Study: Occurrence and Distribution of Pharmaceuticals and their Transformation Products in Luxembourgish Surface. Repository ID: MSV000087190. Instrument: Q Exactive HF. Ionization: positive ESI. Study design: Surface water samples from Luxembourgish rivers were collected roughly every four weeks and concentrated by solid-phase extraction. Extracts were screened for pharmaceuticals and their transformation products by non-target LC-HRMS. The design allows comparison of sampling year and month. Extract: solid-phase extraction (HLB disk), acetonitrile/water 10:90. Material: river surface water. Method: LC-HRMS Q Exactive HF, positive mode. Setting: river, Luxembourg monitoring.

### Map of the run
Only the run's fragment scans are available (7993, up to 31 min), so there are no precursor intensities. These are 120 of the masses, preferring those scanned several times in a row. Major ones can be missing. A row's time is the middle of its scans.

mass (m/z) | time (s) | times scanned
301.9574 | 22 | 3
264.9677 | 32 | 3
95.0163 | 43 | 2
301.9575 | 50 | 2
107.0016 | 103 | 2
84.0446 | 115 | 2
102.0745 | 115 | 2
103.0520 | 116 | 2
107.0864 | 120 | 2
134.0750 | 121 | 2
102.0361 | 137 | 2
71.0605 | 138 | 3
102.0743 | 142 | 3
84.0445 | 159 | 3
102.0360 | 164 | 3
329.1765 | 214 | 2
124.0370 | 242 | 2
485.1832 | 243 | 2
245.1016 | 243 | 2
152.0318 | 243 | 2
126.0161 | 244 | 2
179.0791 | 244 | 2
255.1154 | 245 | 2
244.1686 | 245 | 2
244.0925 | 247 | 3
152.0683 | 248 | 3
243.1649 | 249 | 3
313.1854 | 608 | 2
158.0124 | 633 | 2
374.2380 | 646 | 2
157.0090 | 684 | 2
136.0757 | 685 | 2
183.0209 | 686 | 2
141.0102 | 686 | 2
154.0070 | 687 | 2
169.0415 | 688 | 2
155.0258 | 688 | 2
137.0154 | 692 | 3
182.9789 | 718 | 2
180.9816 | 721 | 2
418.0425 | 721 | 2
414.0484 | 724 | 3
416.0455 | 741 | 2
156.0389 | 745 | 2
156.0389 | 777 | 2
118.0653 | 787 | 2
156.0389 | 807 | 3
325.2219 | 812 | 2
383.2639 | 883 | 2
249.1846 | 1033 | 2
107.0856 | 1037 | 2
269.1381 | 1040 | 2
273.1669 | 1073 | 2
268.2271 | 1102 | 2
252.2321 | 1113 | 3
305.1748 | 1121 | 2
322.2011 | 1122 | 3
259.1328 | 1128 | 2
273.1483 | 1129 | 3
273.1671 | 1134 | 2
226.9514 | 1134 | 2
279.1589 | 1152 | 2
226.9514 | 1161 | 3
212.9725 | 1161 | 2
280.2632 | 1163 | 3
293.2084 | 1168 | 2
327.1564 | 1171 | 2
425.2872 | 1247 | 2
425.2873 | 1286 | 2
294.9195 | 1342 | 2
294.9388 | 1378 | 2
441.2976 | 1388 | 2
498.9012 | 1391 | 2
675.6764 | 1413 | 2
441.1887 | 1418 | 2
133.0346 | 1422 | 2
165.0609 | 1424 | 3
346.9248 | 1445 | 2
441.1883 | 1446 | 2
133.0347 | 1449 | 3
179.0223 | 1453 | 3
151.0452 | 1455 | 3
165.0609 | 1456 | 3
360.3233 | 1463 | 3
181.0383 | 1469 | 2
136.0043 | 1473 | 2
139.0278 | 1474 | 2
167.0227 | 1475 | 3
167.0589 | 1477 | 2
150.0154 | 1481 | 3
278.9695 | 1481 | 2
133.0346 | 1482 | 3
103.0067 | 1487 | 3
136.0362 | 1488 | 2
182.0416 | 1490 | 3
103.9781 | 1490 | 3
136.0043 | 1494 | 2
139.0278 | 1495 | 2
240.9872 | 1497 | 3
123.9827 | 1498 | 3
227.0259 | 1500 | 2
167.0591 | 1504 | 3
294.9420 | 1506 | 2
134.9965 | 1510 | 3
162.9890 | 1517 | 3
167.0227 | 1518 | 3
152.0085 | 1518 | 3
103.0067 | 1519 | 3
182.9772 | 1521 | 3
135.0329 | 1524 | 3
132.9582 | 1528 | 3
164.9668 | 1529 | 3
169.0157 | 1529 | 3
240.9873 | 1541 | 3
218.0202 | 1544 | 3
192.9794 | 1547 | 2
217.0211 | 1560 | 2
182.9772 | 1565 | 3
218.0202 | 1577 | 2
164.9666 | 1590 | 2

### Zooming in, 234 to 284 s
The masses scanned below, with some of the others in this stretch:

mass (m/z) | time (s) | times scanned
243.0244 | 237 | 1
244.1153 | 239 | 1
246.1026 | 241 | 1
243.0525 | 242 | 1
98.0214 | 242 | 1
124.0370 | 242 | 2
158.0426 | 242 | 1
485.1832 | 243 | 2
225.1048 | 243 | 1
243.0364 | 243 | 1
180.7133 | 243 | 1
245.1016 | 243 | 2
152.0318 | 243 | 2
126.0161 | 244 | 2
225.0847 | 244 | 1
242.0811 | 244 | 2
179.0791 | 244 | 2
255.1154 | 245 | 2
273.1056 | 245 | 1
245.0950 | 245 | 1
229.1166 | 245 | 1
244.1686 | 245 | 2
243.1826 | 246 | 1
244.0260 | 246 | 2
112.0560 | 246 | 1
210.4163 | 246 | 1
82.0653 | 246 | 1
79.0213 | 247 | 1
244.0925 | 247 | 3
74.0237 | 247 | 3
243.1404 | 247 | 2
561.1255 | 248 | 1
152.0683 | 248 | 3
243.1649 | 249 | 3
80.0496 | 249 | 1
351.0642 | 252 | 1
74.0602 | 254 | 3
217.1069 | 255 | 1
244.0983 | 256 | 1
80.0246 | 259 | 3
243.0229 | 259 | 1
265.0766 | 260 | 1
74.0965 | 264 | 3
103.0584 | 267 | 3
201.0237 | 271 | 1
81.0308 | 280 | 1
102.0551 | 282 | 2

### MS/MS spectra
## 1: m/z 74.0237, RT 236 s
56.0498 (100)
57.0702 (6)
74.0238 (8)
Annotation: Ion formula C2H4NO2+; adduct and structure open. Possibly formed in the source.

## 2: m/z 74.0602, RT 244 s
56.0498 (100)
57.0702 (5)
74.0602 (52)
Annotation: Ion formula C3H8NO+; adduct and structure open. Possibly formed in the source.
Annotated peaks:
- m/z 56.0498 C3H6N+
- m/z 74.0602 C3H8NO+ precursor

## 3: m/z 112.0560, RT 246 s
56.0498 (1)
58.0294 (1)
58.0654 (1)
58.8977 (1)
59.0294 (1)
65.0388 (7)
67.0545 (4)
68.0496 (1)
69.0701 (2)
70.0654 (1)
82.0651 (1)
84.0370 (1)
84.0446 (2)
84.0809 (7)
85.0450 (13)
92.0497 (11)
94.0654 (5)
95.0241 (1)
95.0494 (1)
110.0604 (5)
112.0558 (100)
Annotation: Ion C6H7FN+, likely [M+H]+ of C6H6FN; structure open.
Annotated peaks:
- m/z 56.0498 C3H6N+
- m/z 59.0294 C3H4F+
- m/z 65.0388 C5H5+
- m/z 67.0545 C5H7+
- m/z 68.0496 C4H6N+
- m/z 85.0450 C5H6F+
- m/z 92.0497 C6H6N+
- m/z 112.0558 C6H7FN+ precursor

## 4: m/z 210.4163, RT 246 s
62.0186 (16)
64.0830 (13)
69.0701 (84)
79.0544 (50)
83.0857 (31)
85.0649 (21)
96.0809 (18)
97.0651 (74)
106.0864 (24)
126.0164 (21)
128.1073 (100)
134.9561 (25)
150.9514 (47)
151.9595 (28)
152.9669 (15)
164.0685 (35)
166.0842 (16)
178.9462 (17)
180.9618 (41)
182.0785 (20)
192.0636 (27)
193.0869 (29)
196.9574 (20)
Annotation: Unassigned.

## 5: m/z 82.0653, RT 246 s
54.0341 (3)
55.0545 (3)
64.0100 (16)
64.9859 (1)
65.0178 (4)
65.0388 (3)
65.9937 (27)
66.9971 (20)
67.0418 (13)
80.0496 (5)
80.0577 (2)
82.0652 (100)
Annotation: Ion C5H8N+, likely [M+H]+ of C5H7N; structure open.

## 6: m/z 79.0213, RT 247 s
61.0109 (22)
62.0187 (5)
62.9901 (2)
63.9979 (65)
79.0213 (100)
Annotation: C2H6OS, seen as [M+H]+; assigned to Dimethyl sulfoxide, C[S+](C)[O-].
Chance of each structure for C2H6OS [M+H]+:
- 90% Dimethyl sulfoxide, C[S+](C)[O-]
- 10% not listed
Annotated peaks:
- m/z 61.0109 C2H5S+
- m/z 79.0213 C2H7OS+ precursor

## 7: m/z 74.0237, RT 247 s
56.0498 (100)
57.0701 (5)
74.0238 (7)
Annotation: Ion formula C2H4NO2+; adduct and structure open. Possibly formed in the source.

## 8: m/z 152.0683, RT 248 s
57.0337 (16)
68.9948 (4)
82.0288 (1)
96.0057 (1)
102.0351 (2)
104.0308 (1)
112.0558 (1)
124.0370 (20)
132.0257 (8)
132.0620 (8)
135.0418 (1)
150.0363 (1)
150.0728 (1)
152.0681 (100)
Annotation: Ion formula C6H11NNaO2+; adduct and structure open. This ion alone may not settle the call.
Annotated peaks:
- m/z 57.0337 C3H5O+
- m/z 68.9948 CH2NaO2+
- m/z 82.0288 C4H4NO+
- m/z 96.0057 C2H3NNaO2+
- m/z 124.0370 C4H7NNaO2+
- m/z 152.0681 C6H11NNaO2+ precursor

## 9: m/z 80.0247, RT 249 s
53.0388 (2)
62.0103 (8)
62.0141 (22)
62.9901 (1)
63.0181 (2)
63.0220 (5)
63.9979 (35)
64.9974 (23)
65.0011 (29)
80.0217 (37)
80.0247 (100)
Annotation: Ion formula C2H7OS+; adduct and structure open. What was isolated is the M+1 isotope of that ion.

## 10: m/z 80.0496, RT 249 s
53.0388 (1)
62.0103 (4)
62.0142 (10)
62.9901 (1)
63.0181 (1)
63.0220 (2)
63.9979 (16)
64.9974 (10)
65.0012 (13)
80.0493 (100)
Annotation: Tentative composition C5H6N+.

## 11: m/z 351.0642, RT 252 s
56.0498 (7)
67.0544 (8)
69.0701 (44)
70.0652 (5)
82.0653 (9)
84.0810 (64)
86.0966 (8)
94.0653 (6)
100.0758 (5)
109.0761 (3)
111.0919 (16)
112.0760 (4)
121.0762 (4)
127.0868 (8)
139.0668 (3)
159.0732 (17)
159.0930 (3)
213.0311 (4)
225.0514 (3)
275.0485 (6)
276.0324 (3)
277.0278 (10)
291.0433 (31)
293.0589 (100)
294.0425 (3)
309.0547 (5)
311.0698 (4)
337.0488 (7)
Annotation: Precursor loses C2H4O2 to 291.0433. Fragments with one fitting formula: 127.0868 C6H11N2O+, 111.0919 C6H11N2+, 94.0653 C6H8N+, 86.0966 C5H12N+, 84.0810 C5H10N+, 82.0653 C5H8N+, 69.0701 C5H9+, 67.0544 C5H7+, 56.0498 C3H6N+. Formula candidates: C15H15N2O6S+, score 0.43.

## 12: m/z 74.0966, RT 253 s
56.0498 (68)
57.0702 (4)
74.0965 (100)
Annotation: Tentative composition C4H12N+.

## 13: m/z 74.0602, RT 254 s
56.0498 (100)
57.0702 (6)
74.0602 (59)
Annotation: Ion C3H8NO+, likely [M+H]+ of C3H7NO; structure open.
Chance of each structure for C3H7NO [M+H]+:
- 28% Aminoacetone, CC(=O)CN
- 72% not listed
Annotated peaks:
- m/z 56.0498 C3H6N+
- m/z 74.0602 C3H8NO+ precursor

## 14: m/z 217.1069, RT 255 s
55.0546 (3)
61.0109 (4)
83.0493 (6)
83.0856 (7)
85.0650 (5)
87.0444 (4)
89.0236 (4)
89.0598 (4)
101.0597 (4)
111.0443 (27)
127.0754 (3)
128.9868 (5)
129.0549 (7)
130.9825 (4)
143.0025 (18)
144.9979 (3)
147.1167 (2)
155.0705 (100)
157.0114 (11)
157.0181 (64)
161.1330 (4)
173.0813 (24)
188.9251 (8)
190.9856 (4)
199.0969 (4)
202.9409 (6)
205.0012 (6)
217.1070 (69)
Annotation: Ion C10H17O5+, likely [M+H]+ of C10H16O5; structure open. A better scan would help confirm this.
Chance of each structure:
- 17% Lactone G (AA-DEG), O=C1CCCCC(=O)OCCOCCO1 as [M+H]+
- 5% bis(2-hydroxyethyl) hexanedioate, O=C(CCCCC(=O)OCCO)OCCO as [M+H-H2O]+
- 78% not listed
Annotated peaks:
- m/z 83.0493 C5H7O+
- m/z 83.0856 C6H11+
- m/z 85.0650 C5H9O+
- m/z 111.0443 C6H7O2+
- m/z 129.0549 C6H9O3+
- m/z 155.0705 C8H11O3+
- m/z 173.0813 C8H13O4+
- m/z 217.1070 C10H17O5+ precursor

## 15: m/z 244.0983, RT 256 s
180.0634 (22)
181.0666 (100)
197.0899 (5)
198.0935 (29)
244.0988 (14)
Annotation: [M+H]+ of C8H13F3N2O3; best candidate, uncertain: N(6)-trifluoroacetyl-lysine, NC(CCCCNC(=O)C(F)(F)F)C(=O)O. Class: Carboxylic acids and derivatives. What was isolated is the M+1 isotope of that ion.

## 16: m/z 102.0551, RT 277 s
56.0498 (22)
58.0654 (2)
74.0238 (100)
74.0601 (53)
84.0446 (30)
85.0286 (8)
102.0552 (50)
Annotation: [M+H]+ of C4H7NO2, probably Homoserine lactone, NC1CCOC1=O. Class: Carboxylic acids and derivatives.
Chance of each structure for C4H7NO2 [M+H]+:
- 76% Homoserine lactone, NC1CCOC1=O
- 24% not listed
Annotated peaks:
- m/z 56.0498 C3H6N+
- m/z 74.0238 C2H4NO2+
- m/z 74.0601 C3H8NO+
- m/z 84.0446 C4H6NO+
- m/z 85.0286 C4H5O2+
- m/z 102.0552 C4H8NO2+ precursor

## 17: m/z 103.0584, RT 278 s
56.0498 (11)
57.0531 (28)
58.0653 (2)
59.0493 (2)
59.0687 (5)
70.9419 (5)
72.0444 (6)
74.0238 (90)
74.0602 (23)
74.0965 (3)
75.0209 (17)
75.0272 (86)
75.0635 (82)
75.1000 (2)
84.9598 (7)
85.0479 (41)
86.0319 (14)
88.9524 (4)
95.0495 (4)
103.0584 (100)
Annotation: Ion formula C4H8NO2+; adduct and structure open. What was isolated is the M+1 isotope of that ion.

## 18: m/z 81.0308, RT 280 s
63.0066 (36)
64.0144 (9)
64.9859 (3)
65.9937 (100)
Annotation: Tentative composition C3H6NaO+. This ion alone may not settle the call.

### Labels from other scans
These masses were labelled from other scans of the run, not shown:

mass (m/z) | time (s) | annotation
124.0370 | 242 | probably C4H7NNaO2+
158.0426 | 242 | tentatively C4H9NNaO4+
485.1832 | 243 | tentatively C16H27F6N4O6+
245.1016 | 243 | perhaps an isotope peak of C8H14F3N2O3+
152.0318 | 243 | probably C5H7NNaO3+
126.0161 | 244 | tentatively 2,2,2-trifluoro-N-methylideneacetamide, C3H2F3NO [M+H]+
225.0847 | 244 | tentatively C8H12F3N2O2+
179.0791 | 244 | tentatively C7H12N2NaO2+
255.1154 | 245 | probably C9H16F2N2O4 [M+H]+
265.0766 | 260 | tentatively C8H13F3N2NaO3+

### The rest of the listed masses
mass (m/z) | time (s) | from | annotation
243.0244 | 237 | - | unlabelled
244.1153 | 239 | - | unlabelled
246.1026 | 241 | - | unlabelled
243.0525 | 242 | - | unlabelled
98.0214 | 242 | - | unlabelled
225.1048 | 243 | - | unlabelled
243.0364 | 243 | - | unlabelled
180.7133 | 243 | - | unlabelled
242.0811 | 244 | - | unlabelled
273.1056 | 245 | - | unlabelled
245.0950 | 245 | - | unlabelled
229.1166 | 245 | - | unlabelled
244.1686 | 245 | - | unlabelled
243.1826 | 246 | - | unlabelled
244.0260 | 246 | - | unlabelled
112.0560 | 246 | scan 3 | probably C6H6FN [M+H]+
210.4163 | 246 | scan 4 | unlabelled
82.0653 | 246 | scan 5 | probably C5H7N [M+H]+
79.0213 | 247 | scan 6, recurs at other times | Dimethyl sulfoxide, C2H6OS [M+H]+, usually a lab contaminant (perhaps background, or a peak's tail)
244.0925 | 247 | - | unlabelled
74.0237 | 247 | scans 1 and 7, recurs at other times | probably C2H4NO2+ (perhaps background, or a peak's tail)
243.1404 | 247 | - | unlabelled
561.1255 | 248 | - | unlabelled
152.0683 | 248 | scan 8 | probably C6H11NNaO2+
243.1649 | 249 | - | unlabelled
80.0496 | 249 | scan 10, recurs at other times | tentatively C5H6N+ (perhaps background, or a peak's tail)
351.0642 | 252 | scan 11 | unlabelled
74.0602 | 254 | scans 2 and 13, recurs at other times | probably C3H7NO [M+H]+ (perhaps background, or a peak's tail)
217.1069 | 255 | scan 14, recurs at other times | probably C10H16O5 [M+H]+ (perhaps background, or a peak's tail)
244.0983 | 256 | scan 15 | perhaps an isotope peak of C8H14F3N2O3+
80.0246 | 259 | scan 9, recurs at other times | perhaps an isotope peak of C2H7OS+ (perhaps background, or a peak's tail)
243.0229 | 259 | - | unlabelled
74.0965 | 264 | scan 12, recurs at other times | tentatively C4H12N+ (perhaps background, or a peak's tail)
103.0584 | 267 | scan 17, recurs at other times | perhaps an isotope peak of C4H8NO2+ (perhaps background, or a peak's tail)
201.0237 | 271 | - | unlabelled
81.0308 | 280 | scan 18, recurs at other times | tentatively C3H6NaO+ (perhaps background, or a peak's tail)
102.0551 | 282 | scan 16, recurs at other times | likely Homoserine lactone, C4H7NO2 [M+H]+ (perhaps background, or a peak's tail)